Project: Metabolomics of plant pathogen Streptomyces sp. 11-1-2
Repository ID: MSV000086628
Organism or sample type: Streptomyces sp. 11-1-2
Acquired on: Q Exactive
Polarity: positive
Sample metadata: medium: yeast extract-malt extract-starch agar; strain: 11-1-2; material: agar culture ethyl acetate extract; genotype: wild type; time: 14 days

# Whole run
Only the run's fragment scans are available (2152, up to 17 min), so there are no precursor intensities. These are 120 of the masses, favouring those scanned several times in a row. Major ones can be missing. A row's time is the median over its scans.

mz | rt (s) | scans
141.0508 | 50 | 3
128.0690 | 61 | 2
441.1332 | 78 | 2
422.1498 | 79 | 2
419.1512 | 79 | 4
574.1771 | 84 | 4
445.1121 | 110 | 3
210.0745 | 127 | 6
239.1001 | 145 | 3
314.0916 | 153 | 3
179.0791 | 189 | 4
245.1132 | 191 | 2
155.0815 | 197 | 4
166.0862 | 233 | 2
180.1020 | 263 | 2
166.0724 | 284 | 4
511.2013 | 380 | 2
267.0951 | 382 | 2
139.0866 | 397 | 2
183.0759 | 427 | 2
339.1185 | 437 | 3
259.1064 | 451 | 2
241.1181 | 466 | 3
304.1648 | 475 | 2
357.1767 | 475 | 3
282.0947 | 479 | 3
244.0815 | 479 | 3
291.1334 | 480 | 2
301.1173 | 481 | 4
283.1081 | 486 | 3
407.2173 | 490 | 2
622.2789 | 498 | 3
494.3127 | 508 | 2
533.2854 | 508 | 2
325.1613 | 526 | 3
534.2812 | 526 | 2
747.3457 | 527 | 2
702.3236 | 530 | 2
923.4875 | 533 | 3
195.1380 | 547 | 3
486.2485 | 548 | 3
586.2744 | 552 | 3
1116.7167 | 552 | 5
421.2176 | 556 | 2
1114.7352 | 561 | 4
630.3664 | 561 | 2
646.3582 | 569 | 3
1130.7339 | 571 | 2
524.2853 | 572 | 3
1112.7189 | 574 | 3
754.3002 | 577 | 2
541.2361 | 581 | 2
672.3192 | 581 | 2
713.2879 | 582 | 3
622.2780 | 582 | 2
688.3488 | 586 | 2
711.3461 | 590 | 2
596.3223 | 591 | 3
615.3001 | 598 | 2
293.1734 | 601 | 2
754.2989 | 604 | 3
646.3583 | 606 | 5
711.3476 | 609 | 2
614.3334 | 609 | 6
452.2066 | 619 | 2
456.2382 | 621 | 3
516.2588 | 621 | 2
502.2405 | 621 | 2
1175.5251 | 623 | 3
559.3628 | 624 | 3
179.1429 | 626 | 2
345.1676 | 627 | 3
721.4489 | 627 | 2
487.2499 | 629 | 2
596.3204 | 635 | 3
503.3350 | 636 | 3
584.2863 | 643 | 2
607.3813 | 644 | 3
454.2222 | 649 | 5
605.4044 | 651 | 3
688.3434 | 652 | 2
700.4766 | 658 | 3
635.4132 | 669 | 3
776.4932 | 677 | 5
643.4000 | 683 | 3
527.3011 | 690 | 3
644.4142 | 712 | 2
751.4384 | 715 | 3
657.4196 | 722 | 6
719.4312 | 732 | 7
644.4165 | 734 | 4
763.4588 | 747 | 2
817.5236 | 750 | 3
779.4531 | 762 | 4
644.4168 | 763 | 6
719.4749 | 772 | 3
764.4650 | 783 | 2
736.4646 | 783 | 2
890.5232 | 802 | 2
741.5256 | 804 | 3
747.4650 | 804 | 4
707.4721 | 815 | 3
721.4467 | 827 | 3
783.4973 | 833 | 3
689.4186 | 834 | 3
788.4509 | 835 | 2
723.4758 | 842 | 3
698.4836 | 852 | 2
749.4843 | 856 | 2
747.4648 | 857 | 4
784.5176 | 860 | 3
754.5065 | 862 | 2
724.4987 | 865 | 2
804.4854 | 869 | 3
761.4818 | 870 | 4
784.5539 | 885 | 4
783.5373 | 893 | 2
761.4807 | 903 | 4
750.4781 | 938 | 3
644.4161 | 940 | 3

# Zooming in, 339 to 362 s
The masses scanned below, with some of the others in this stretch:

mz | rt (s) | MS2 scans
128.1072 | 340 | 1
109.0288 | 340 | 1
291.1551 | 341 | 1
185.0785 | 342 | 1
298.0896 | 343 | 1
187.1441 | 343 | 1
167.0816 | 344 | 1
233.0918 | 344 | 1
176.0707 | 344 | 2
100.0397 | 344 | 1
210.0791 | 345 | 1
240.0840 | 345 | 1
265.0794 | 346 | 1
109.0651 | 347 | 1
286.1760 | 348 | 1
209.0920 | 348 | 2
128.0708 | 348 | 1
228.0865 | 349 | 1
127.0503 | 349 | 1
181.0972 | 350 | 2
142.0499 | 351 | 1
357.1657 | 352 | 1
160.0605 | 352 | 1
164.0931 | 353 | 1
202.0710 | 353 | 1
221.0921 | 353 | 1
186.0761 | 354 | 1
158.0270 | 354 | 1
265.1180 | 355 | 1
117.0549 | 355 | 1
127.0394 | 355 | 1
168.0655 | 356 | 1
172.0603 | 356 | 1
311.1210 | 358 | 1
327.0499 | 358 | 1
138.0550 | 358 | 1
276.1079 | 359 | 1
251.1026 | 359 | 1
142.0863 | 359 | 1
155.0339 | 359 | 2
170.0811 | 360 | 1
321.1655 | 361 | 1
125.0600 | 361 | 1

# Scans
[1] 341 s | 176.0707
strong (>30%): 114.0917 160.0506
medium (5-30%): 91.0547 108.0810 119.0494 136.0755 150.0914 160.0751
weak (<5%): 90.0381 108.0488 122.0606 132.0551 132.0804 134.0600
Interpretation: The ion is C10H10NO2+. This scan alone may not settle the call. Much of the strong signal is not assigned to this ion.

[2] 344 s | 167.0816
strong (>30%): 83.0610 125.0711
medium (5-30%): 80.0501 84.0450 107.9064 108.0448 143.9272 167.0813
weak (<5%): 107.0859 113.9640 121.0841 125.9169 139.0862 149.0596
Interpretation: The ion is C8H11N2O2+. Confidence 0.99.
Annotated peaks: m/z 167.0813 C8H11N2O2+ (precursor); m/z 125.0711 C6H9N2O+ loss of C2H2O; m/z 108.0448 C6H6NO+ loss of C2H5NO; m/z 84.0450 C4H6NO+ loss of C4H5NO; m/z 83.0610 C4H7N2+ loss of C4H4O2; m/z 80.0501 C5H6N+ loss of C3H5NO2

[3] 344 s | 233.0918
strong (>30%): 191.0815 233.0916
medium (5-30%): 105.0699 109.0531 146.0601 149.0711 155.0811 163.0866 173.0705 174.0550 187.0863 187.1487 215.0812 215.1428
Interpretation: C12H13N2O3+; most likely C12H12N2O3 as [M+H]+. No structure assigned. Confidence 0.72.
Annotated peaks: m/z 233.0916 C12H13N2O3+ (precursor); m/z 215.0812 C12H11N2O2+ loss of H2O; m/z 191.0815 C10H11N2O2+ loss of C2H2O; m/z 187.0863 C11H11N2O+ loss of CH2O2; m/z 174.0550 C10H8NO2+ loss of C2H5NO; m/z 173.0705 C10H9N2O+ loss of C2H4O2; m/z 163.0866 C9H11N2O+ loss of C3H2O2; m/z 149.0711 C8H9N2O+ loss of C4H4O2; m/z 146.0601 C9H8NO+ loss of C3H5NO2; m/z 109.0531 C6H7NO+•; m/z 105.0699 C8H9+

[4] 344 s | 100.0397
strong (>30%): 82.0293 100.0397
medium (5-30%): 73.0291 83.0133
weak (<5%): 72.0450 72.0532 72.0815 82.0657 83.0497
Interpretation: Losses from the precursor: NH3 to 83.0133, H2O to 82.0293, HCN to 73.0291. Fragments with one fitting formula: 83.0133 C4H3O2+, 82.0293 C4H4NO+. No confident formula. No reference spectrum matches.

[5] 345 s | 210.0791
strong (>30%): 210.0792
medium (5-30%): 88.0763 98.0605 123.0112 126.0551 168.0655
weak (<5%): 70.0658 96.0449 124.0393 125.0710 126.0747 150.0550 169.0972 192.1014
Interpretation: Fragments with one fitting formula: 88.0763 C4H10NO+. No confident formula. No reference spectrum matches.

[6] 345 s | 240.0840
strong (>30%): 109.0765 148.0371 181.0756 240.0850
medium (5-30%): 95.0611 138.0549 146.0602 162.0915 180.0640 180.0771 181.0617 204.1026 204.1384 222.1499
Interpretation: Losses from the precursor: C2H4O2 to 180.0640. Fragments with one fitting formula: 109.0765 C6H9N2+. No confident formula. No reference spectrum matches.

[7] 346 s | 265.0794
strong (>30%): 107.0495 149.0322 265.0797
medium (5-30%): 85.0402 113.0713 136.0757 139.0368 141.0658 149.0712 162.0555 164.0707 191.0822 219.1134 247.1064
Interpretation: [M+Na]+ of C10H14N2O5; a weak lead is Thymidine, Cc1cn(C2CC(O)C(CO)O2)c(=O)[nH]c1=O or something close to it. Confidence 0.57.
Annotated peaks: m/z 265.0797 C10H14N2NaO5+ (precursor); m/z 191.0822 C10H11N2O2+; m/z 164.0707 C9H10NO2+; m/z 162.0555 C9H8NO2+; m/z 149.0712 C8H9N2O+; m/z 149.0322 C5H6N2NaO2+; m/z 141.0658 C6H9N2O2+; m/z 139.0368 C5H8NaO3+; m/z 136.0757 C8H10NO+; m/z 113.0713 C5H9N2O+; m/z 107.0495 C7H7O+; m/z 85.0402 C3H5N2O+
Chance of each structure for C10H14N2O5 [M+Na]+: Thymidine, Cc1cn(C2CC(O)C(CO)O2)c(=O)[nH]c1=O (0.34); Cc1cn(C2OCC(O)C2CO)c(=O)nc1O (0.04); not listed (0.62)

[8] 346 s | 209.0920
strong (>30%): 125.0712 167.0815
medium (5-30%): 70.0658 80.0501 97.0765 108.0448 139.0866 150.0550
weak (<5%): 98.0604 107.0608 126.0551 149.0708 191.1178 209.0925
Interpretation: C10H13N2O3+; most likely C10H12N2O3 as [M+H]+. No structure assigned. Confidence 0.93.
Annotated peaks: m/z 209.0925 C10H13N2O3+ (precursor); m/z 167.0815 C8H11N2O2+ loss of C2H2O; m/z 150.0550 C8H8NO2+ loss of C2H5NO; m/z 139.0866 C7H11N2O+ loss of C3H2O2; m/z 126.0551 C6H8NO2+ loss of C4H5NO; m/z 125.0712 C6H9N2O+ loss of C4H4O2; m/z 108.0448 C6H6NO+; m/z 97.0765 C5H9N2+; m/z 80.0501 C5H6N+; m/z 70.0658 C4H8N+

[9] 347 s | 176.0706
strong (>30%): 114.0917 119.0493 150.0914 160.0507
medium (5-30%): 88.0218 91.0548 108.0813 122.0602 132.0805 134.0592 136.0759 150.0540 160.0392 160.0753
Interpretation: Best ion formula, uncertain: C10H10NO2+.

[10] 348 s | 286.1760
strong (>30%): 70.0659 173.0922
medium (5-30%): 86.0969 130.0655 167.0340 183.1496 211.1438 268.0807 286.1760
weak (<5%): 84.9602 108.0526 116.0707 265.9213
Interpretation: [M+H]+ of C13H23N3O4; a weak lead is Ile-Pro-Gly, CCC(C)C(N)C(=O)N1CCCC1C(=O)NCC(=O)O or something close to it. Confidence 0.51.
Annotated peaks: m/z 286.1760 C13H24N3O4+ (precursor); m/z 211.1438 C11H19N2O2+ loss of C2H5NO2; m/z 183.1496 C10H19N2O+; m/z 173.0922 C7H13N2O3+; m/z 130.0655 C9H8N+; m/z 116.0707 C5H10NO2+; m/z 86.0969 C5H12N+; m/z 70.0659 C4H8N+

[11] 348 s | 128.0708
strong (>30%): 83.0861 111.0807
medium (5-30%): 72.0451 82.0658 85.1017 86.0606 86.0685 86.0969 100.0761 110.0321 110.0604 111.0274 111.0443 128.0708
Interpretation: C6H10NO2+; most likely C6H9NO2 as [M+H]+. No structure assigned.

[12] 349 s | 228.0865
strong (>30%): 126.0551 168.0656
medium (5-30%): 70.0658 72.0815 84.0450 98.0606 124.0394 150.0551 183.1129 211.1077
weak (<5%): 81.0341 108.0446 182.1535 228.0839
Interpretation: The ion is C10H14NO5+. Confidence 1.00.
Annotated peaks: m/z 168.0656 C8H10NO3+ loss of C2H4O2; m/z 150.0551 C8H8NO2+ loss of C2H6O3; m/z 126.0551 C6H8NO2+; m/z 124.0394 C6H6NO2+; m/z 108.0446 C6H6NO+; m/z 98.0606 C5H8NO+; m/z 84.0450 C4H6NO+; m/z 72.0815 C4H10N+; m/z 70.0658 C4H8N+

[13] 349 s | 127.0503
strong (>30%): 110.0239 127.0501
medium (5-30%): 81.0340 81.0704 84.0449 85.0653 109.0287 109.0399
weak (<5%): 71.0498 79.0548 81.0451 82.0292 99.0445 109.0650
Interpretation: [M+H]+ of C5H6N2O2; a weak lead is Thymine, Cc1cnc(O)nc1O or something close to it. Confidence 0.57. Class: Diazines.
Annotated peaks: m/z 127.0501 C5H7N2O2+ (precursor); m/z 110.0239 C5H4NO2+ loss of NH3; m/z 109.0399 C5H5N2O+ loss of H2O; m/z 84.0449 C4H6NO+ loss of HNCO; m/z 82.0292 C4H4NO+ loss of CH3NO; m/z 71.0498 C4H7O+ loss of CN2O
Chance of each structure for C5H6N2O2 [M+H]+: Thymine, Cc1cnc(O)nc1O (0.48); not listed (0.52)

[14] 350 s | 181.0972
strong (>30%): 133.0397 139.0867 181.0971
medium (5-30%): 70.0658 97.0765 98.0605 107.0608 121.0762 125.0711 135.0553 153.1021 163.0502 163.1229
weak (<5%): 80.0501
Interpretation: The ion is C9H13N2O2+. Confidence 0.98.
Annotated peaks: m/z 181.0971 C9H13N2O2+ (precursor); m/z 153.1021 C8H13N2O+ loss of CO; m/z 139.0867 C7H11N2O+ loss of C2H2O; m/z 135.0553 C7H7N2O+ loss of C2H6O; m/z 133.0397 C7H5N2O+; m/z 125.0711 C6H9N2O+ loss of C3H4O; m/z 121.0762 C7H9N2+ loss of C2H4O2; m/z 107.0608 C6H7N2+ loss of C3H6O2; m/z 98.0605 C5H8NO+ loss of C4H5NO; m/z 97.0765 C5H9N2+ loss of C4H4O2; m/z 80.0501 C5H6N+; m/z 70.0658 C4H8N+

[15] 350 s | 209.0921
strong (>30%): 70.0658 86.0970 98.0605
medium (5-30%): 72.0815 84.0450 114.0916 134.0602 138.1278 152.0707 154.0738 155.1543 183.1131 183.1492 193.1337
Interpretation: Best ion formula, uncertain: C10H13N2O3+.

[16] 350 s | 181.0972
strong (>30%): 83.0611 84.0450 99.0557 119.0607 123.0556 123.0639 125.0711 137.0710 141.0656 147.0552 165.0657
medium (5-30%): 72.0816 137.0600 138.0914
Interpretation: The ion is C9H13N2O2+. Confidence 0.98.
Annotated peaks: m/z 165.0657 C8H9N2O2+ loss of CH4; m/z 147.0552 C8H7N2O+; m/z 141.0656 C6H9N2O2+ loss of C3H4; m/z 138.0914 C8H12NO+ loss of HNCO; m/z 137.0710 C7H9N2O+ loss of C2H4O; m/z 137.0600 C8H9O2+ loss of CH4N2; m/z 125.0711 C6H9N2O+ loss of C3H4O; m/z 123.0556 C6H7N2O+ loss of C3H6O; m/z 119.0607 C7H7N2+ loss of C2H6O2; m/z 99.0557 C4H7N2O+ loss of C5H6O; m/z 84.0450 C4H6NO+ loss of C5H7NO; m/z 83.0611 C4H7N2+ loss of C5H6O2; m/z 72.0816 C4H10N+

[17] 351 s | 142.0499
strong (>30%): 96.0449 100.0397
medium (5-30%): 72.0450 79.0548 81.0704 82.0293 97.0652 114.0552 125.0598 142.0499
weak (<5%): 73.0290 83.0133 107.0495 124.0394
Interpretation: The ion is C6H8NO3+. Confidence 0.99.
Annotated peaks: m/z 142.0499 C6H8NO3+ (precursor); m/z 114.0552 C5H8NO2+ loss of CO; m/z 100.0397 C4H6NO2+ loss of C2H2O; m/z 96.0449 C5H6NO+ loss of CH2O2; m/z 82.0293 C4H4NO+ loss of C2H4O2; m/z 73.0290 C3H5O2+ loss of C3H3NO; m/z 72.0450 C3H6NO+ loss of C3H2O2

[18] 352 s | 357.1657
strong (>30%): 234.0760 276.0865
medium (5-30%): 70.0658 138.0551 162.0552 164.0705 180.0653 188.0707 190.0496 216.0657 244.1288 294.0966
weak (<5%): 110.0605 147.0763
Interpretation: Best ion formula, uncertain: C16H25N2O7+. Confidence 0.51.
Annotated peaks: m/z 276.0865 C14H14NO5+; m/z 190.0496 C10H8NO3+; m/z 188.0707 C11H10NO2+; m/z 180.0653 C9H10NO3+; m/z 164.0705 C9H10NO2+; m/z 162.0552 C9H8NO2+; m/z 147.0763 C5H11N2O3+; m/z 138.0551 C7H8NO2+; m/z 70.0658 C4H8N+

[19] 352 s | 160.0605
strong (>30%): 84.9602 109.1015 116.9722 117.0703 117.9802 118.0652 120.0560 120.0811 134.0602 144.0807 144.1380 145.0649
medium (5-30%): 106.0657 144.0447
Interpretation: The ion is C6H10NO4+. This ion alone may not settle the call. Much of the strong signal is not assigned to this ion.

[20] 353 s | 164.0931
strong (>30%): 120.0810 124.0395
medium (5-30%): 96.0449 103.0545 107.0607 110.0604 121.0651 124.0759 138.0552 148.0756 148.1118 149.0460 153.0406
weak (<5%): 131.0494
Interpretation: Best ion formula, uncertain: C7H10N5+. The call may need more than this one scan. Much of the strong signal is not assigned to this ion.

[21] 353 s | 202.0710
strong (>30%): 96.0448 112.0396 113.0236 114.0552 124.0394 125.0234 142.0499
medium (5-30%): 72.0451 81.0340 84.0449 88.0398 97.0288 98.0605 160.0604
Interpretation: The ion is C8H12NO5+. Confidence 1.00.
Annotated peaks: m/z 160.0604 C6H10NO4+ loss of C2H2O; m/z 142.0499 C6H8NO3+ loss of C2H4O2; m/z 125.0234 C6H5O3+ loss of C2H7NO2; m/z 124.0394 C6H6NO2+ loss of C2H6O3; m/z 114.0552 C5H8NO2+ loss of C3H4O3; m/z 113.0236 C5H5O3+ loss of C3H7NO2; m/z 112.0396 C5H6NO2+ loss of C3H6O3; m/z 98.0605 C5H8NO+; m/z 97.0288 C5H5O2+; m/z 96.0448 C5H6NO+; m/z 88.0398 C3H6NO2+; m/z 84.0449 C4H6NO+; m/z 81.0340 C5H5O+; m/z 72.0451 C3H6NO+
Chance of each structure: CC(=O)NC1C(=O)OC(CO)C(O)C1O as [M+H-H2O]+ (0.15); CC(=O)NC1=CC(O)C(CO)OC1=O as [M+H]+ (0.12); CC(=O)NC1C2OCC(O2)C2OC12O as [M+H]+ (0.05); not listed (0.68)

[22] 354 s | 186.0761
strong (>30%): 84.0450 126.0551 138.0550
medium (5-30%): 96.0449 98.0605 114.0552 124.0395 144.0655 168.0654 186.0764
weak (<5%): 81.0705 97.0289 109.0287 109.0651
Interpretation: The ion is C8H12NO4+. Confidence 1.00.
Annotated peaks: m/z 186.0764 C8H12NO4+ (precursor); m/z 168.0654 C8H10NO3+ loss of H2O; m/z 144.0655 C6H10NO3+ loss of C2H2O; m/z 138.0550 C7H8NO2+ loss of CH4O2; m/z 126.0551 C6H8NO2+ loss of C2H4O2; m/z 124.0395 C6H6NO2+ loss of C2H6O2; m/z 114.0552 C5H8NO2+ loss of C3H4O2; m/z 109.0651 C7H9O+ loss of CH3NO3; m/z 98.0605 C5H8NO+ loss of C3H4O3; m/z 96.0449 C5H6NO+ loss of C3H6O3; m/z 84.0450 C4H6NO+

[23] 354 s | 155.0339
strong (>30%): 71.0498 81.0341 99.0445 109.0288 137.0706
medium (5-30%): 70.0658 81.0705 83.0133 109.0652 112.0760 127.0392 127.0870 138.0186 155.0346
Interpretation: Likely patulin, O=C1C=C2C(=CCOC2O)O1 or a close isomer (C7H6O4, [M+H]+). Confidence 0.74.
Annotated peaks: m/z 155.0346 C7H7O4+ (precursor); m/z 127.0392 C6H7O3+ loss of CO; m/z 109.0288 C6H5O2+ loss of CH2O2; m/z 99.0445 C5H7O2+ loss of C2O2; m/z 83.0133 C4H3O2+ loss of C3H4O2; m/z 81.0341 C5H5O+ loss of C2H2O3; m/z 71.0498 C4H7O+ loss of C3O3
Chance of each structure for C7H6O4 [M+H]+: patulin, O=C1C=C2C(=CCOC2O)O1 (0.41); neopatulin, O=C1C=C2COC(O)C=C2O1 (0.06); not listed (0.53)

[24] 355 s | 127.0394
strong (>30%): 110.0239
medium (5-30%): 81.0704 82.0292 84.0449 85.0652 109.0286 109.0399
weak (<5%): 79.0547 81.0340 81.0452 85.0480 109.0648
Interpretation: The ion is C6H7O3+. Possibly formed in the source.

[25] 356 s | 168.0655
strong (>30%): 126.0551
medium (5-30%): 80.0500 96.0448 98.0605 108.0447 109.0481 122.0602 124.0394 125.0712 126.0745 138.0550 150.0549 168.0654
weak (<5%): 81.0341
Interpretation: The ion is C8H10NO3+. Confidence 0.99.
Annotated peaks: m/z 168.0654 C8H10NO3+ (precursor); m/z 150.0549 C8H8NO2+ loss of H2O; m/z 138.0550 C7H8NO2+ loss of CH2O; m/z 126.0551 C6H8NO2+ loss of C2H2O; m/z 124.0394 C6H6NO2+ loss of C2H4O; m/z 122.0602 C7H8NO+ loss of CH2O2; m/z 108.0447 C6H6NO+ loss of C2H4O2; m/z 98.0605 C5H8NO+ loss of C3H2O2; m/z 96.0448 C5H6NO+ loss of C3H4O2; m/z 81.0341 C5H5O+ loss of C3H5NO2; m/z 80.0500 C5H6N+ loss of C3H4O3

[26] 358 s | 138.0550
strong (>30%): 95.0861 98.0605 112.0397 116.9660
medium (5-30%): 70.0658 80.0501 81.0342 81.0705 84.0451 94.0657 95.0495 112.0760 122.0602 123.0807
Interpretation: Best ion formula, uncertain: C7H8NO2+. Confidence 0.77.
Annotated peaks: m/z 112.0397 C5H6NO2+ loss of C2H2; m/z 95.0495 C6H7O+ loss of HNCO; m/z 94.0657 C6H8N+ loss of CO2; m/z 84.0451 C4H6NO+ loss of C3H2O; m/z 81.0342 C5H5O+ loss of C2H3NO; m/z 80.0501 C5H6N+ loss of C2H2O2

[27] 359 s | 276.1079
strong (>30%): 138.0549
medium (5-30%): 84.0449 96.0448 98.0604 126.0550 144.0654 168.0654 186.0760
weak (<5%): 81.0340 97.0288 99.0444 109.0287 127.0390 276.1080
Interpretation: The ion is C11H18NO7+. Confidence 1.00. Class: Organooxygen compounds.
Annotated peaks: m/z 276.1080 C11H18NO7+ (precursor); m/z 186.0760 C8H12NO4+ loss of C3H6O3; m/z 168.0654 C8H10NO3+; m/z 144.0654 C6H10NO3+; m/z 138.0549 C7H8NO2+; m/z 126.0550 C6H8NO2+; m/z 98.0604 C5H8NO+; m/z 96.0448 C5H6NO+; m/z 84.0449 C4H6NO+

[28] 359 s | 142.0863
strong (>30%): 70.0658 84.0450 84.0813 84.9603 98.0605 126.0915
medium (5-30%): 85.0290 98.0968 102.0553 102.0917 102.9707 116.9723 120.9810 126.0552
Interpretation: The ion is C7H12NO2+. Confidence 0.94.
Annotated peaks: m/z 126.0552 C6H8NO2+ loss of CH4; m/z 102.0553 C4H8NO2+ loss of C3H4; m/z 98.0968 C6H12N+ loss of CO2; m/z 98.0605 C5H8NO+ loss of C2H4O; m/z 85.0290 C4H5O2+ loss of C3H7N; m/z 84.0813 C5H10N+ loss of C2H2O2; m/z 84.0450 C4H6NO+ loss of C3H6O; m/z 70.0658 C4H8N+ loss of C3H4O2

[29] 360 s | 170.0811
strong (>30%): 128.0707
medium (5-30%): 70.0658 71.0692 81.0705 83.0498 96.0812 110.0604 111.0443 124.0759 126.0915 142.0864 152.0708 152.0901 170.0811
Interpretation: The ion is C8H12NO3+. Confidence 1.00.
Annotated peaks: m/z 170.0811 C8H12NO3+ (precursor); m/z 152.0708 C8H10NO2+ loss of H2O; m/z 142.0864 C7H12NO2+ loss of CO; m/z 128.0707 C6H10NO2+ loss of C2H2O; m/z 126.0915 C7H12NO+ loss of CO2; m/z 124.0759 C7H10NO+ loss of CH2O2; m/z 111.0443 C6H7O2+ loss of C2H5NO; m/z 110.0604 C6H8NO+ loss of C2H4O2; m/z 96.0812 C6H10N+ loss of C2H2O3; m/z 83.0498 C5H7O+ loss of C3H5NO2; m/z 81.0705 C6H9+ loss of C2H3NO3; m/z 70.0658 C4H8N+

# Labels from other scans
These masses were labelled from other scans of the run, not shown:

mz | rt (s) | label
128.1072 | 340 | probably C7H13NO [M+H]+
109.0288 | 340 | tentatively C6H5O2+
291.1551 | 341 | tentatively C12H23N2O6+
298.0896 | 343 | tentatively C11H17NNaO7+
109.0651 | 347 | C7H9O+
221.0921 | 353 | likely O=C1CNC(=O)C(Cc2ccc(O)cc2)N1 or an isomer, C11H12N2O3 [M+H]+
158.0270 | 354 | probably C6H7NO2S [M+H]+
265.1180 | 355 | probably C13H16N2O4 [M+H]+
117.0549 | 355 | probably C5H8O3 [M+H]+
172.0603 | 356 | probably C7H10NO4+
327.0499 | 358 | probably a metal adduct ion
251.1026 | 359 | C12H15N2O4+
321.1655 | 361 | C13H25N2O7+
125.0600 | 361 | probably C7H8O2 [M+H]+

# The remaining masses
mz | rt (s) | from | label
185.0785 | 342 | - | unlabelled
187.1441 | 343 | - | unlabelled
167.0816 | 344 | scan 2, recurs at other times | C8H11N2O2+ (perhaps background, or a peak's tail)
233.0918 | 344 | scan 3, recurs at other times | probably C12H12N2O3 [M+H]+ (perhaps background, or a peak's tail)
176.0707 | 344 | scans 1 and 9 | probably C10H10NO2+ (the spectrum may be mixed)
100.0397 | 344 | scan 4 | unlabelled
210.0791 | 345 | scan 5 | unlabelled
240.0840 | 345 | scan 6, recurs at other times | unlabelled (perhaps background, or a peak's tail)
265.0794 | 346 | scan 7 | tentatively Thymidine or an isomer, C10H14N2O5 [M+Na]+
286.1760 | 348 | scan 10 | tentatively Ile-Pro-Gly or an isomer, C13H23N3O4 [M+H]+
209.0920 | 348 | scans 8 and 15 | probably C10H12N2O3 [M+H]+
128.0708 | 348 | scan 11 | probably C6H9NO2 [M+H]+
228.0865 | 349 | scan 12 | C10H14NO5+
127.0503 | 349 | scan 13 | tentatively Thymine or an isomer, C5H6N2O2 [M+H]+
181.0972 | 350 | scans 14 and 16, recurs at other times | C9H13N2O2+ (perhaps background, or a peak's tail)
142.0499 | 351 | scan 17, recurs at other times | C6H8NO3+ (perhaps background, or a peak's tail)
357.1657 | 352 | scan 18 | tentatively C16H25N2O7+
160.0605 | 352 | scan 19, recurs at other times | probably C6H10NO4+ (the spectrum may be mixed) (perhaps background, or a peak's tail)
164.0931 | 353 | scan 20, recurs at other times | tentatively C7H10N5+ (the spectrum may be mixed) (perhaps background, or a peak's tail)
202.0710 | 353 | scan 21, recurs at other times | C8H12NO5+ (perhaps background, or a peak's tail)
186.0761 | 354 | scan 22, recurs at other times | C8H12NO4+ (perhaps background, or a peak's tail)
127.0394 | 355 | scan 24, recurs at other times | probably C6H7O3+ (perhaps background, or a peak's tail)
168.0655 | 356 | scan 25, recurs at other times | C8H10NO3+ (perhaps background, or a peak's tail)
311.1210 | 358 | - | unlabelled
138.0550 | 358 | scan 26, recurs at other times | tentatively C7H8NO2+ (perhaps background, or a peak's tail)
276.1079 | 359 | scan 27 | C11H18NO7+
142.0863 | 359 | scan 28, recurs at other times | C7H12NO2+ (perhaps background, or a peak's tail)
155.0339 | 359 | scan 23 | likely patulin or an isomer, C7H6O4 [M+H]+
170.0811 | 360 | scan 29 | C8H12NO3+